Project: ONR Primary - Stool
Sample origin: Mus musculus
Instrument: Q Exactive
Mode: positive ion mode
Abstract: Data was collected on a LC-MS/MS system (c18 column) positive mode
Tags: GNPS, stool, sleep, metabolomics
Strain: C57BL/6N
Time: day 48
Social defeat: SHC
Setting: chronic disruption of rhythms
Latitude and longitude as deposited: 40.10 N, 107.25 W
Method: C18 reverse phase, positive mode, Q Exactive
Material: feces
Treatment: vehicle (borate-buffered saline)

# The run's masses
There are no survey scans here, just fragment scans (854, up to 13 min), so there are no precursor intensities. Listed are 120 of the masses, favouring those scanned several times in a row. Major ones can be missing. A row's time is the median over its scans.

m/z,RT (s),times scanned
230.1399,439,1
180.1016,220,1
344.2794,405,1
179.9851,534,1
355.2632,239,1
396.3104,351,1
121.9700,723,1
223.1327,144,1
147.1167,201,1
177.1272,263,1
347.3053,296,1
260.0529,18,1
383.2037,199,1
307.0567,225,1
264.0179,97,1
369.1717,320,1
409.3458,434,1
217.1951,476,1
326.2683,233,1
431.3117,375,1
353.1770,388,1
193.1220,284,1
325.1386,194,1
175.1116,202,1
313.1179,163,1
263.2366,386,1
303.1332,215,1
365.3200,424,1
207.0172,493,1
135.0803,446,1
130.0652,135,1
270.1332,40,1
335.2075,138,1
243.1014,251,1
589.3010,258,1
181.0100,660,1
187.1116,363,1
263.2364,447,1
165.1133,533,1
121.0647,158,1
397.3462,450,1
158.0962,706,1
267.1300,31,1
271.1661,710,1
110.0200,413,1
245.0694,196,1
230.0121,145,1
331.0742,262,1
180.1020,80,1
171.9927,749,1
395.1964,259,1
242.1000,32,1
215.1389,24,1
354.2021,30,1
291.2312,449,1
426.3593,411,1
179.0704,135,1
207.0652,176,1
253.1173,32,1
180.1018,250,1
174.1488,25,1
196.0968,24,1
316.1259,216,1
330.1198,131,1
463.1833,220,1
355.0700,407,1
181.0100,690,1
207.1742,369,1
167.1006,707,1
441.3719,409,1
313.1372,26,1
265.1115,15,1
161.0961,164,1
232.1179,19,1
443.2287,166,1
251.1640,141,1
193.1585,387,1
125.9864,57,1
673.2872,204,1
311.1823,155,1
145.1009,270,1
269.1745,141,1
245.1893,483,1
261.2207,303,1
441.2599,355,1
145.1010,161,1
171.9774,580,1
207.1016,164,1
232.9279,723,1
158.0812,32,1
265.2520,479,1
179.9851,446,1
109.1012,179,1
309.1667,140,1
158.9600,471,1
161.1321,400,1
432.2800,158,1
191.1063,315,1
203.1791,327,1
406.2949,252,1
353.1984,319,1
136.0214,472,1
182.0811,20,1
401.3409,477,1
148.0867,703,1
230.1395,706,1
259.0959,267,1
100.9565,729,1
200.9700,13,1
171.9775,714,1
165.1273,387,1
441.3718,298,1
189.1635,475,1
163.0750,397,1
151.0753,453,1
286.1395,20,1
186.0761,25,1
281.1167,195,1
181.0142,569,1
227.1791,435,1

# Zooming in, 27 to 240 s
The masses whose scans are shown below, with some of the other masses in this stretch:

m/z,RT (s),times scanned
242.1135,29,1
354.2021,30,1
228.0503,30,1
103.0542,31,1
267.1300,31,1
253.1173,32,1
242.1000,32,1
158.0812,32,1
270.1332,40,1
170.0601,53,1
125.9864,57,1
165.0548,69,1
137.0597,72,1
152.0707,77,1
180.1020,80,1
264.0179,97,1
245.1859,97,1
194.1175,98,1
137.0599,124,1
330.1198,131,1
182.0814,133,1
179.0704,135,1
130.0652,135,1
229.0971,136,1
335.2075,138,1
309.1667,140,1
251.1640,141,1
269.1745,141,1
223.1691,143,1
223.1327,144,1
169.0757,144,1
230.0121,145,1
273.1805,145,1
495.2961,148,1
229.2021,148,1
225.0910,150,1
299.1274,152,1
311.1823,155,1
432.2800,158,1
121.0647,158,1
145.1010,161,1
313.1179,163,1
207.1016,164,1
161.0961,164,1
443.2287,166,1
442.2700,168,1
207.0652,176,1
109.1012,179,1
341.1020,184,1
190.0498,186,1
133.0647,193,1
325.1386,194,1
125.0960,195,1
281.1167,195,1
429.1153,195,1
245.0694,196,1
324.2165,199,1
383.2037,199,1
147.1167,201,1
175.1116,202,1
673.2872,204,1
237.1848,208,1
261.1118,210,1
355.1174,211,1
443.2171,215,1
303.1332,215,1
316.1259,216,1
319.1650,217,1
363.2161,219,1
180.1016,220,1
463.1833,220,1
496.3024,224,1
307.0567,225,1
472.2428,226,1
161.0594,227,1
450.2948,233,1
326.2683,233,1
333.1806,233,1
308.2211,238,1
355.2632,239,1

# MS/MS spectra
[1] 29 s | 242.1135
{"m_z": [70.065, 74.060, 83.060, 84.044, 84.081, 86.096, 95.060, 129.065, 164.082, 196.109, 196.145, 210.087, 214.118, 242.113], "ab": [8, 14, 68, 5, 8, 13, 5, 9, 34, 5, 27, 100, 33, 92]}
Ion formula probably C10H16N3O4+. Likely class: Carboxylic acids and derivatives.
Peak formulas, by exact mass: m/z 242.113 precursor; m/z 214.118 C9H16N3O3+ (loss of CO); m/z 210.087 C9H12N3O3+ (loss of CH4O); m/z 196.109 C9H14N3O2+ (loss of CH2O2); m/z 164.082 C8H10N3O+ (loss of C2H6O3); m/z 129.065 C5H9N2O2+; m/z 95.060 C5H7N2+; m/z 86.096 C5H12N+; m/z 84.081 C5H10N+; m/z 84.044 C4H6NO+; m/z 83.060 C4H7N2+; m/z 74.060 C3H8NO+; m/z 70.065 C4H8N+
Ranked candidates for C10H15N3O4 [M+H]+: COCCC(=O)NC(Cc1cnc[nH]1)C(=O)O: 0.49; none of these: 0.51

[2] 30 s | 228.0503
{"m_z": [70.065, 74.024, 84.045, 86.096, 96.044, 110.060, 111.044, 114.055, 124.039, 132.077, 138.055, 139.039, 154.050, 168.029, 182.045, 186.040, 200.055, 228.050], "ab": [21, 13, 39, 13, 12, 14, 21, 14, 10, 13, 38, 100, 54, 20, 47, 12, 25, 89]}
Ion formula probably C9H10NO6+.
Peak formulas, by exact mass: m/z 228.050 precursor; m/z 200.055 C8H10NO5+ (loss of CO); m/z 186.040 C7H8NO5+ (loss of C2H2O); m/z 182.045 C8H8NO4+ (loss of CH2O2); m/z 168.029 C7H6NO4+ (loss of C2H4O2); m/z 154.050 C7H8NO3+ (loss of C2H2O3); m/z 139.039 C7H7O3+ (loss of C2H3NO3); m/z 138.055 C7H8NO2+ (loss of C2H2O4); m/z 124.039 C6H6NO2+; m/z 114.055 C5H8NO2+; m/z 111.044 C6H7O2+; m/z 110.060 C6H8NO+; m/z 96.044 C5H6NO+; m/z 84.045 C4H6NO+; m/z 74.024 C2H4NO2+

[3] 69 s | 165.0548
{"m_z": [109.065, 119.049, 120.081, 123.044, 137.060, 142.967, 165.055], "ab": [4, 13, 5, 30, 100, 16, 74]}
The ion is C9H9O3+.
Peak formulas, by exact mass: m/z 165.055 precursor; m/z 137.060 C8H9O2+ (loss of CO); m/z 123.044 C7H7O2+ (loss of C2H2O); m/z 119.049 C8H7O+ (loss of CH2O2); m/z 109.065 C7H9O+ (loss of C2O2)

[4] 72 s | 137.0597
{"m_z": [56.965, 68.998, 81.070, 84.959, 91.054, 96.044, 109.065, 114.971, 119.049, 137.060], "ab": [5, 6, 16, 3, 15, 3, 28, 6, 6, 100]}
The ion is C8H9O2+. Possibly formed in the source.
Peak formulas, by exact mass: m/z 137.060 precursor; m/z 119.049 C8H7O+ (loss of H2O); m/z 109.065 C7H9O+ (loss of CO); m/z 91.054 C7H7+ (loss of CH2O2); m/z 81.070 C6H9+ (loss of C2O2); m/z 68.998 C3HO2+ (loss of C5H8)

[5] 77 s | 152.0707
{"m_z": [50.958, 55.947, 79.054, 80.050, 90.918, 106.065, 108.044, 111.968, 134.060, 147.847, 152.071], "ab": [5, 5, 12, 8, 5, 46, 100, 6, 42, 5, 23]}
The ion is C8H10NO2+.
Peak formulas, by exact mass: m/z 152.071 precursor; m/z 134.060 C8H8NO+ (loss of H2O); m/z 108.044 C6H6NO+ (loss of C2H4O); m/z 106.065 C7H8N+ (loss of CH2O2); m/z 80.050 C5H6N+ (loss of C3H4O2); m/z 79.054 C6H7+ (loss of C2H3NO2)

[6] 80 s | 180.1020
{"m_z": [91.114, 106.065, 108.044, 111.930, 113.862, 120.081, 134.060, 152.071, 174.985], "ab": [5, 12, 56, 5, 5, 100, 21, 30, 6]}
Ion C10H14NO2+, likely [M+H]+ of C10H13NO2; structure open.
Peak formulas, by exact mass: m/z 152.071 C8H10NO2+ (loss of C2H4); m/z 134.060 C8H8NO+ (loss of C2H6O); m/z 120.081 C8H10N+ (loss of C2H4O2); m/z 108.044 C6H6NO+ (loss of C4H8O); m/z 106.065 C7H8N+ (loss of C3H6O2)
Ranked candidates for C10H13NO2 [M+H]+: N-[4-(2-hydroxyethyl)phenyl]acetamide, CC(=O)Nc1ccc(CCO)cc1: 0.06; Methyl l-phenylalaninate, COC(=O)C(N)Cc1ccccc1: 0.04; none of these: 0.90

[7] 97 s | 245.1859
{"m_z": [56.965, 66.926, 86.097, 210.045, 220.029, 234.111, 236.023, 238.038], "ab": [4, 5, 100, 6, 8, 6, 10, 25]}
Ion C12H25N2O3+, likely [M+H]+ of C12H24N2O3; structure open. Likely class: Carboxylic acids and derivatives.
Peak formulas, by exact mass: m/z 86.097 C5H12N+
Ranked candidates for C12H24N2O3 [M+H]+: Isoleucylisoleucine, CCC(C)C(N)C(=O)NC(C(=O)O)C(C)CC: 0.08; H-Leu-Ile-OH, CCC(C)C(NC(=O)C(N)CC(C)C)C(=O)O: 0.05; Leucylleucine, CC(C)CC(N)C(=O)NC(CC(C)C)C(=O)O: 0.05; H-Ile-Leu-OH, CCC(C)C(N)C(=O)NC(CC(C)C)C(=O)O: 0.04; none of these: 0.78

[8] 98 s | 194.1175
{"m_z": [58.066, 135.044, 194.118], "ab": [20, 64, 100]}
Ion C11H16NO2+, likely [M+H]+ of C11H15NO2; structure open.
Peak formulas, by exact mass: m/z 194.118 precursor; m/z 135.044 C8H7O2+ (loss of C3H9N); m/z 58.066 C3H8N+
Ranked candidates for C11H15NO2 [M+H]+: 1,3-Benzodioxolylbutanamine, CCC(N)Cc1ccc2c(c1)OCO2: 0.22; 3-[[ethyl(methyl)amino]methyl]benzoic acid, CCN(C)Cc1cccc(C(=O)O)c1: 0.05; none of these: 0.73

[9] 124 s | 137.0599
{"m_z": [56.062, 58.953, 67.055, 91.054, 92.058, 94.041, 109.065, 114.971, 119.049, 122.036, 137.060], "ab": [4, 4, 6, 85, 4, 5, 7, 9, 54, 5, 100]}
Ion C8H9O2+, likely [M+H]+ of C8H8O2; structure open.
Peak formulas, by exact mass: m/z 137.060 precursor; m/z 119.049 C8H7O+ (loss of H2O); m/z 109.065 C7H9O+ (loss of CO); m/z 91.054 C7H7+ (loss of CH2O2); m/z 67.055 C5H7+ (loss of C3H2O2)
Ranked candidates for C8H8O2 [M+H]+: Phenylacetic acid, O=C(O)Cc1ccccc1: 0.40; 2'-Hydroxyacetophenone, CC(=O)c1ccccc1O: 0.05; 3,4-Dihydroxystyrene, C=Cc1ccc(O)c(O)c1: 0.04; none of these: 0.51

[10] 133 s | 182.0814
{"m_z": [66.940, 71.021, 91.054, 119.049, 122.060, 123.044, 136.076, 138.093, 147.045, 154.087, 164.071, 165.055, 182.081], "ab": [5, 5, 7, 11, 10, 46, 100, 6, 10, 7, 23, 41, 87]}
Neutral formula C9H11NO3 ([M+H]+); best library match Tyrosine, SMILES NC(Cc1ccc(O)cc1)C(=O)O.
Peak formulas, by exact mass: m/z 182.081 precursor; m/z 165.055 C9H9O3+ (loss of NH3); m/z 147.045 C9H7O2+ (loss of H2O + NH3); m/z 136.076 C8H10NO+ (loss of CH2O2); m/z 123.044 C7H7O2+ (loss of C2H5NO); m/z 119.049 C8H7O+ (loss of CH5NO2); m/z 91.054 C7H7+ (loss of C2H5NO3)

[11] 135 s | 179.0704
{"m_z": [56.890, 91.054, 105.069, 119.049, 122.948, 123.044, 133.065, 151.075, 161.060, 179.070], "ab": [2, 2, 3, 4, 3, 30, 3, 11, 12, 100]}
Ion C10H11O3+, likely [M+H]+ of C10H10O3; structure open.
Peak formulas, by exact mass: m/z 179.070 precursor; m/z 161.060 C10H9O2+ (loss of H2O); m/z 151.075 C9H11O2+ (loss of CO); m/z 133.065 C9H9O+ (loss of CH2O2); m/z 123.044 C7H7O2+ (loss of C3H4O); m/z 119.049 C8H7O+ (loss of C2H4O2); m/z 105.069 C8H9+ (loss of C2H2O3); m/z 91.054 C7H7+ (loss of C3H4O3)
Ranked candidates for C10H10O3 [M+H]+: 5,6-dihydroxy-2-methyl-2,3-dihydroinden-1-one, CC1Cc2cc(O)c(O)cc2C1=O: 0.18; 3-(3,4-dihydroxyphenyl)-2-methylprop-2-enal, CC(C=O)=Cc1ccc(O)c(O)c1: 0.04; 6,7-dihydroxy-3,4-dihydro-2H-naphthalen-1-one, O=C1CCCc2cc(O)c(O)cc21: 0.03; none of these: 0.75

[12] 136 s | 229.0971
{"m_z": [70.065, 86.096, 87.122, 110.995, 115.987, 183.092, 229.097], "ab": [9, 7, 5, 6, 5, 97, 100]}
Ion formula probably C13H13N2O2+.
Peak formulas, by exact mass: m/z 229.097 precursor; m/z 183.092 C12H11N2+ (loss of CH2O2); m/z 70.065 C4H8N+
Ranked candidates for C13H12N2O2 [M+H]+: CC1=NC(C(=O)O)Cc2c1[nH]c1ccccc21: 0.32; none of these: 0.68

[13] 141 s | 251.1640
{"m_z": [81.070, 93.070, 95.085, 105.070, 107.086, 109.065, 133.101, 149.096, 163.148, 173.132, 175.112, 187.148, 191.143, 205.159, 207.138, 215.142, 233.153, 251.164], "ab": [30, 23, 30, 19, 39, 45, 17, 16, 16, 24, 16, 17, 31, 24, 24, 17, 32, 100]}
The ion is C15H23O3+.
Peak formulas, by exact mass: m/z 251.164 precursor; m/z 233.153 C15H21O2+ (loss of H2O); m/z 215.142 C15H19O+ (loss of 2 H2O); m/z 207.138 C13H19O2+ (loss of C2H4O); m/z 205.159 C14H21O+ (loss of CH2O2); m/z 191.143 C13H19O+ (loss of C2H4O2); m/z 187.148 C14H19+ (loss of CH2O2 + H2O); m/z 175.112 C12H15O+ (loss of C3H8O2); m/z 173.132 C13H17+ (loss of C2H6O3); m/z 163.148 C12H19+ (loss of C3H4O3); m/z 149.096 C10H13O+; m/z 133.101 C10H13+; m/z 109.065 C7H9O+; m/z 107.086 C8H11+; m/z 105.070 C8H9+; m/z 95.085 C7H11+; m/z 93.070 C7H9+; m/z 81.070 C6H9+

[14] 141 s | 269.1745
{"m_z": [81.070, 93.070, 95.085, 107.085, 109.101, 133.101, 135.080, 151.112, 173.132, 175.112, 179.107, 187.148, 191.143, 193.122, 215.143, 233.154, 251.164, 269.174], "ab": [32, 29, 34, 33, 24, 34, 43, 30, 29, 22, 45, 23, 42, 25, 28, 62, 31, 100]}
Ion C15H25O4+, likely [M+H]+ of C15H24O4; structure open.
Peak formulas, by exact mass: m/z 269.174 precursor; m/z 251.164 C15H23O3+ (loss of H2O); m/z 233.154 C15H21O2+ (loss of 2 H2O); m/z 215.143 C15H19O+ (loss of 3 H2O); m/z 193.122 C12H17O2+ (loss of C3H8O2); m/z 191.143 C13H19O+ (loss of C2H6O3); m/z 187.148 C14H19+; m/z 179.107 C11H15O2+ (loss of C4H10O2); m/z 175.112 C12H15O+; m/z 173.132 C13H17+; m/z 151.112 C10H15O+; m/z 135.080 C9H11O+; m/z 133.101 C10H13+; m/z 109.101 C8H13+; m/z 107.085 C8H11+; m/z 95.085 C7H11+; m/z 93.070 C7H9+; m/z 81.070 C6H9+
Ranked candidates for C15H24O4 [M+H]+: Deoxydihydro-artemisinin, CC1CCC2C(C)C(O)OC3OC4(C)CCC1C32O4: 0.10; CC1CCC2C(C)COC3OC4(C)CCC1C32OO4: 0.03; none of these: 0.87

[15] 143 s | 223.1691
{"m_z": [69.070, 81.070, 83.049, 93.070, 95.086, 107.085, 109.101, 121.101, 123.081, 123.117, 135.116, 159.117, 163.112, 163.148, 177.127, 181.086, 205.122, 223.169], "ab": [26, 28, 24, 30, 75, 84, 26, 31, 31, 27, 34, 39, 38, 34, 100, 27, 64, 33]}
Precursor loses C2H6O to 177.127, C2H4O2 to 163.148. Low-mass fragments fit 163.148 C12H19+, 163.112 C11H15O+, 135.116 C10H15+, 123.117 C9H15+, 123.081 C8H11O+, 121.101 C9H13+, 109.101 C8H13+, 107.085 C8H11+, 95.086 C7H11+, 93.070 C7H9+, 83.049 C5H7O+, 81.070 C6H9+, 69.070 C5H9+. Formula: undetermined. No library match.

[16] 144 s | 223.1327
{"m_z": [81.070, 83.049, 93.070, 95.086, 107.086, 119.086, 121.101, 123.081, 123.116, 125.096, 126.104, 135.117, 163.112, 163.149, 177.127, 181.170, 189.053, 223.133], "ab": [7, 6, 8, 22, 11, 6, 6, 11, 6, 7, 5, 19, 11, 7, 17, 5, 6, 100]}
The ion is C13H19O3+.
Peak formulas, by exact mass: m/z 223.133 precursor; m/z 177.127 C12H17O+ (loss of CH2O2); m/z 163.112 C11H15O+ (loss of C2H4O2); m/z 135.117 C10H15+ (loss of C3H4O3); m/z 125.096 C8H13O+ (loss of C5H6O2); m/z 123.116 C9H15+; m/z 123.081 C8H11O+; m/z 121.101 C9H13+; m/z 119.086 C9H11+; m/z 107.086 C8H11+; m/z 95.086 C7H11+; m/z 93.070 C7H9+; m/z 83.049 C5H7O+; m/z 81.070 C6H9+

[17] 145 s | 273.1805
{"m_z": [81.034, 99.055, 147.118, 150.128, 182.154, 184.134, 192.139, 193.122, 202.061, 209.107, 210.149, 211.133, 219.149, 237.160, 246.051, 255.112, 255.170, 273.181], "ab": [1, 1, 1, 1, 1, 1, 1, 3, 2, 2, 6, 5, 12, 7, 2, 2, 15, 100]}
Ion C13H25N2O4+, likely [M+H]+ of C13H24N2O4; structure open.
Peak formulas, by exact mass: m/z 273.181 precursor; m/z 255.170 C13H23N2O3+ (loss of H2O); m/z 237.160 C13H21N2O2+ (loss of 2 H2O); m/z 219.149 C13H19N2O+ (loss of 3 H2O); m/z 211.133 C12H19O3+ (loss of CH6N2O); m/z 210.149 C12H20NO2+ (loss of CH5NO2); m/z 193.122 C12H17O2+; m/z 192.139 C12H18NO+; m/z 184.134 C10H18NO2+ (loss of C3H7NO2); m/z 182.154 C11H20NO+ (loss of C2H5NO3); m/z 150.128 C10H16N+; m/z 99.055 C4H7N2O+; m/z 81.034 C5H5O+

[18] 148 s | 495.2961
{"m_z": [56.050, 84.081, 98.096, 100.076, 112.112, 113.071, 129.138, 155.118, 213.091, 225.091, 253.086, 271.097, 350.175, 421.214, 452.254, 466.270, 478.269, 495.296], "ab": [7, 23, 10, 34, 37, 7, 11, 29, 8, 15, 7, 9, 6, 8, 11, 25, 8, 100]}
Ion C28H39N4O4+, likely [M+H]+ of C28H38N4O4; structure open. Likely class: Macrolactams.
Peak formulas, by exact mass: m/z 495.296 precursor; m/z 478.269 C28H36N3O4+ (loss of NH3); m/z 466.270 C27H36N3O4+ (loss of CH3N); m/z 452.254 C26H34N3O4+ (loss of C2H5N); m/z 421.214 C25H29N2O4+ (loss of C3H10N2); m/z 350.175 C22H24NO3+; m/z 271.097 C16H15O4+; m/z 253.086 C16H13O3+; m/z 225.091 C15H13O2+; m/z 213.091 C14H13O2+; m/z 155.118 C8H15N2O+; m/z 129.138 C7H17N2+; m/z 113.071 C5H9N2O+; m/z 112.112 C7H14N+; m/z 100.076 C5H10NO+; m/z 98.096 C6H12N+; m/z 84.081 C5H10N+; m/z 56.050 C3H6N+
Ranked candidates for C28H38N4O4 [M+H]+: O=C1CC2NCCCNCCCCN(CCCN1)C(=O)CCc1ccc(O)c(c1)Oc1ccc2cc1 (in silico): 0.18; none of these: 0.82

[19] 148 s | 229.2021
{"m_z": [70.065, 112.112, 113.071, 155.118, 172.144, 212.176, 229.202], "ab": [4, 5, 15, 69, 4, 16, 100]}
Ion C11H25N4O+, likely [M+H]+ of C11H24N4O; structure open.
Peak formulas, by exact mass: m/z 229.202 precursor; m/z 212.176 C11H22N3O+ (loss of NH3); m/z 172.144 C8H18N3O+ (loss of C3H7N); m/z 155.118 C8H15N2O+ (loss of C3H10N2); m/z 113.071 C5H9N2O+; m/z 112.112 C7H14N+; m/z 70.065 C4H8N+
Ranked candidates for C11H24N4O [M+H]+: NCCCNCCCCN1CCCNC1=O (in silico): 0.15; N-(3-aminopropyl)-N'-(3-isocyanatopropyl)butane-1,4-diamine, NCCCNCCCCNCCCN=C=O: 0.03; none of these: 0.82

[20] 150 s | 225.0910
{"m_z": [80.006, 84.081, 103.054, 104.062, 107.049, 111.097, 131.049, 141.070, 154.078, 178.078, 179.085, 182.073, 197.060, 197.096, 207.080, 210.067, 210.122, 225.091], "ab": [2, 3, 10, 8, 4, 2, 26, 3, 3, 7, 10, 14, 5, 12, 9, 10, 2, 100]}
The ion is best explained as C15H13O2+.
Peak formulas, by exact mass: m/z 225.091 precursor; m/z 210.067 C14H10O2+•; m/z 207.080 C15H11O+ (loss of H2O); m/z 197.096 C14H13O+ (loss of CO); m/z 197.060 C13H9O2+ (loss of C2H4); m/z 182.073 C13H10O+•; m/z 179.085 C14H11+ (loss of CH2O2); m/z 178.078 C14H10+•; m/z 141.070 C11H9+ (loss of C4H4O2); m/z 131.049 C9H7O+ (loss of C6H6O); m/z 107.049 C7H7O+; m/z 104.062 C8H8+•; m/z 103.054 C8H7+

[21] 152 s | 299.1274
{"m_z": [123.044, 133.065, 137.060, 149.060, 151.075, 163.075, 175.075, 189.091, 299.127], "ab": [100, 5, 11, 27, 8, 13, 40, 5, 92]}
The ion is C18H19O4+.
Peak formulas, by exact mass: m/z 299.127 precursor; m/z 189.091 C12H13O2+; m/z 175.075 C11H11O2+; m/z 163.075 C10H11O2+; m/z 151.075 C9H11O2+; m/z 149.060 C9H9O2+; m/z 137.060 C8H9O2+; m/z 133.065 C9H9O+; m/z 123.044 C7H7O2+

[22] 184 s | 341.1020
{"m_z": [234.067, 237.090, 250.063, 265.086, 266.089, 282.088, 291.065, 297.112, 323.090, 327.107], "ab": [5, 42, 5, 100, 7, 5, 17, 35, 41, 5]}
Ion C19H17O6+, likely [M+H]+ of C19H16O6; structure open.
Peak formulas, by exact mass: m/z 323.090 C19H15O5+ (loss of H2O); m/z 297.112 C18H17O4+ (loss of CO2); m/z 291.065 C18H11O4+; m/z 265.086 C17H13O3+ (loss of C2H4O3); m/z 237.090 C16H13O2+

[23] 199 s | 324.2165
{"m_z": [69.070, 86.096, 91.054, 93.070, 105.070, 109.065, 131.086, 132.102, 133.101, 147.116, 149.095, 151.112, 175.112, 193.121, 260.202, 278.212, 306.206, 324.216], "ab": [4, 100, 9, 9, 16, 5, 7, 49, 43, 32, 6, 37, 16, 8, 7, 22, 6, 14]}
JA-L-Ile, C18H29NO4, [M+H]+, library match (level 2). SMILES CCC=CCC1C(=O)CCC1CC(=O)NC(C(=O)O)C(C)CC Stereochemistry is not determined.
Peak formulas, by exact mass: m/z 324.216 precursor; m/z 306.206 C18H28NO3+ (loss of H2O); m/z 278.212 C17H28NO2+ (loss of CH2O2); m/z 260.202 C17H26NO+ (loss of CH2O2 + H2O); m/z 193.121 C12H17O2+; m/z 175.112 C12H15O+; m/z 151.112 C10H15O+; m/z 149.095 C10H13O+; m/z 147.116 C11H15+; m/z 133.101 C10H13+; m/z 132.102 C6H14NO2+; m/z 131.086 C10H11+; m/z 109.065 C7H9O+; m/z 105.070 C8H9+; m/z 93.070 C7H9+; m/z 91.054 C7H7+; m/z 86.096 C5H12N+; m/z 69.070 C5H9+

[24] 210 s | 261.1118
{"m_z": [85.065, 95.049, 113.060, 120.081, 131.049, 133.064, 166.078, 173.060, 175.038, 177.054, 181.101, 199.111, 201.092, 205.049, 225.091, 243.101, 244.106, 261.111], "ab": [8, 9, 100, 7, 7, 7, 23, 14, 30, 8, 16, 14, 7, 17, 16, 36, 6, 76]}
Ion C15H17O4+, likely [M+H]+ of C15H16O4; structure open.
Peak formulas, by exact mass: m/z 261.111 precursor; m/z 243.101 C15H15O3+ (loss of H2O); m/z 225.091 C15H13O2+ (loss of 2 H2O); m/z 205.049 C11H9O4+ (loss of C4H8); m/z 201.092 C13H13O2+ (loss of C2H4O2); m/z 199.111 C14H15O+ (loss of CH2O3); m/z 181.101 C14H13+ (loss of CH4O4); m/z 177.054 C10H9O3+ (loss of C5H8O); m/z 175.038 C10H7O3+ (loss of C5H10O); m/z 173.060 C11H9O2+ (loss of C4H8O2); m/z 166.078 C13H10+•; m/z 133.064 C9H9O+; m/z 131.049 C9H7O+; m/z 113.060 C6H9O2+; m/z 95.049 C6H7O+; m/z 85.065 C5H9O+

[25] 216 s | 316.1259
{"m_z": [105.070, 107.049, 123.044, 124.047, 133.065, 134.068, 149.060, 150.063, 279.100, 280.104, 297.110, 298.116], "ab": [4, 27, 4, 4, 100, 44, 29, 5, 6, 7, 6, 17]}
Ion formula probably C18H19O5+. What was isolated is the M+1 isotope of that ion.

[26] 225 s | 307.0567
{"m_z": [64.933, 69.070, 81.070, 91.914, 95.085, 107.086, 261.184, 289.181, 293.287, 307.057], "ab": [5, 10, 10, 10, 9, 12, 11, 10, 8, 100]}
Ion formula probably C16H12NaO5+.

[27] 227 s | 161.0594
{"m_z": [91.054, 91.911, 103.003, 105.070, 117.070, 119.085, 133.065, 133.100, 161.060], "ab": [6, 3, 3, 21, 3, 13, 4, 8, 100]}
The ion is C10H9O2+.
Peak formulas, by exact mass: m/z 161.060 precursor; m/z 133.065 C9H9O+ (loss of CO); m/z 117.070 C9H9+ (loss of CO2); m/z 105.070 C8H9+ (loss of C2O2); m/z 91.054 C7H7+ (loss of C3H2O2)

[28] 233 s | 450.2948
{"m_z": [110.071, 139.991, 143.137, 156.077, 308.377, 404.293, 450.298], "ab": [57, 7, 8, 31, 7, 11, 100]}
Ion C24H40N3O5+, likely [M+H]+ of C24H39N3O5; structure open. Likely class: Carboxylic acids and derivatives.
Peak formulas, by exact mass: m/z 450.298 precursor; m/z 156.077 C6H10N3O2+; m/z 110.071 C5H8N3+

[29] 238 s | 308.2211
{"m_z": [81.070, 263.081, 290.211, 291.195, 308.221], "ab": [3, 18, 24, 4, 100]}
The ion is C18H30NO3+.
Peak formulas, by exact mass: m/z 308.221 precursor; m/z 291.195 C18H27O3+ (loss of NH3); m/z 290.211 C18H28NO2+ (loss of H2O); m/z 81.070 C6H9+
Ranked candidates for C18H29NO3 [M+H]+: O=C(O)CC1(CN2CC3(CCCCC3)CC2=O)CCCCC1: 0.17; none of these: 0.83

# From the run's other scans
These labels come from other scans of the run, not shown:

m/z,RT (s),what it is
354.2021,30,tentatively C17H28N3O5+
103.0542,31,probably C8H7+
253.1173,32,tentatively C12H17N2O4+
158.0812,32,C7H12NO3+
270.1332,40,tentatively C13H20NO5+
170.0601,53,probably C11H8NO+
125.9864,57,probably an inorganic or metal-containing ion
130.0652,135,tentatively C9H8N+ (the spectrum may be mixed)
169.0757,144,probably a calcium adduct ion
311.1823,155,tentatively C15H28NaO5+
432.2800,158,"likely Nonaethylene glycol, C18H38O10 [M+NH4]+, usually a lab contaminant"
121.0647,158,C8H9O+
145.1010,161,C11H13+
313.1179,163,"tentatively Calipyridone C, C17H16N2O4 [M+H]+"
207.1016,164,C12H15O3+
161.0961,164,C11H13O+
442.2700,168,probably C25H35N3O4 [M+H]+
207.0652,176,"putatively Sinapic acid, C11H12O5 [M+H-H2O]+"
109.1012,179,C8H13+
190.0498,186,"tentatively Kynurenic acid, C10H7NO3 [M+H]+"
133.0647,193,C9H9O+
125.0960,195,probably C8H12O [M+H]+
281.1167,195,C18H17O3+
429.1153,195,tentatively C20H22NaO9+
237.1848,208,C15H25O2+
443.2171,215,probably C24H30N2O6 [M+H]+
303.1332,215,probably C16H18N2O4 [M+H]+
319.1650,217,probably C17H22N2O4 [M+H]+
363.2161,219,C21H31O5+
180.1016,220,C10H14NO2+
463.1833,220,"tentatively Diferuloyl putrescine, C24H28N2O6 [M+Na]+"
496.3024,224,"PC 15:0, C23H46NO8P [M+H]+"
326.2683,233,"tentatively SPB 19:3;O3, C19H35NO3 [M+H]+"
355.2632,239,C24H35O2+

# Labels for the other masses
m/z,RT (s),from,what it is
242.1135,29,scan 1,tentatively C10H16N3O4+
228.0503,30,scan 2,tentatively C9H10NO6+
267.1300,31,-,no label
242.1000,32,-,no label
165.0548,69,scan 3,C9H9O3+
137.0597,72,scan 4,C8H9O2+
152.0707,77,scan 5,C8H10NO2+
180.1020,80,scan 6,probably C10H13NO2 [M+H]+
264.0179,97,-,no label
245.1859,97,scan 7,probably C12H24N2O3 [M+H]+
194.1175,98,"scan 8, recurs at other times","probably C11H15NO2 [M+H]+ (perhaps background, or a peak's tail)"
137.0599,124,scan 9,probably C8H8O2 [M+H]+
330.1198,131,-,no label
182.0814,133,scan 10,"putatively Tyrosine, C9H11NO3 [M+H]+"
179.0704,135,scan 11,probably C10H10O3 [M+H]+
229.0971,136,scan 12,tentatively C13H13N2O2+
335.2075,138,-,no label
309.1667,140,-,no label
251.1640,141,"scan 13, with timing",probably [M+H-H2O]+ of the molecule that gives 269.1745 (C15H24O4)
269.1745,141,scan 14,probably C15H24O4 [M+H]+
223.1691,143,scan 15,no label
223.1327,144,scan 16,C13H19O3+
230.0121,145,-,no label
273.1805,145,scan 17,probably C13H24N2O4 [M+H]+
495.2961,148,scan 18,probably C28H38N4O4 [M+H]+
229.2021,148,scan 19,probably C11H24N4O [M+H]+
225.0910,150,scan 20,C15H13O2+
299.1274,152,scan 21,C18H19O4+
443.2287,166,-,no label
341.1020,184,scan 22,probably C19H16O6 [M+H]+
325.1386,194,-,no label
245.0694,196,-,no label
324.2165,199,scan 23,"putatively JA-L-Ile or an isomer, C18H29NO4 [M+H]+"
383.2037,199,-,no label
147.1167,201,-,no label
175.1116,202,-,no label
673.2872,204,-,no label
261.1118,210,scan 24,probably C15H16O4 [M+H]+
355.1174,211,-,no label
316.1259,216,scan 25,perhaps an isotope peak of C18H19O5+
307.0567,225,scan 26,tentatively C16H12NaO5+
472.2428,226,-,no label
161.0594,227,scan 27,C10H9O2+
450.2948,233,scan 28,probably C24H39N3O5 [M+H]+
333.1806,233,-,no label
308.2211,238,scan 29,C18H30NO3+

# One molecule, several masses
- At 141 s, 2 masses probably come from one molecule, C15H24O4: 269.1745 [M+H]+ and 251.1640 [M+H-H2O]+.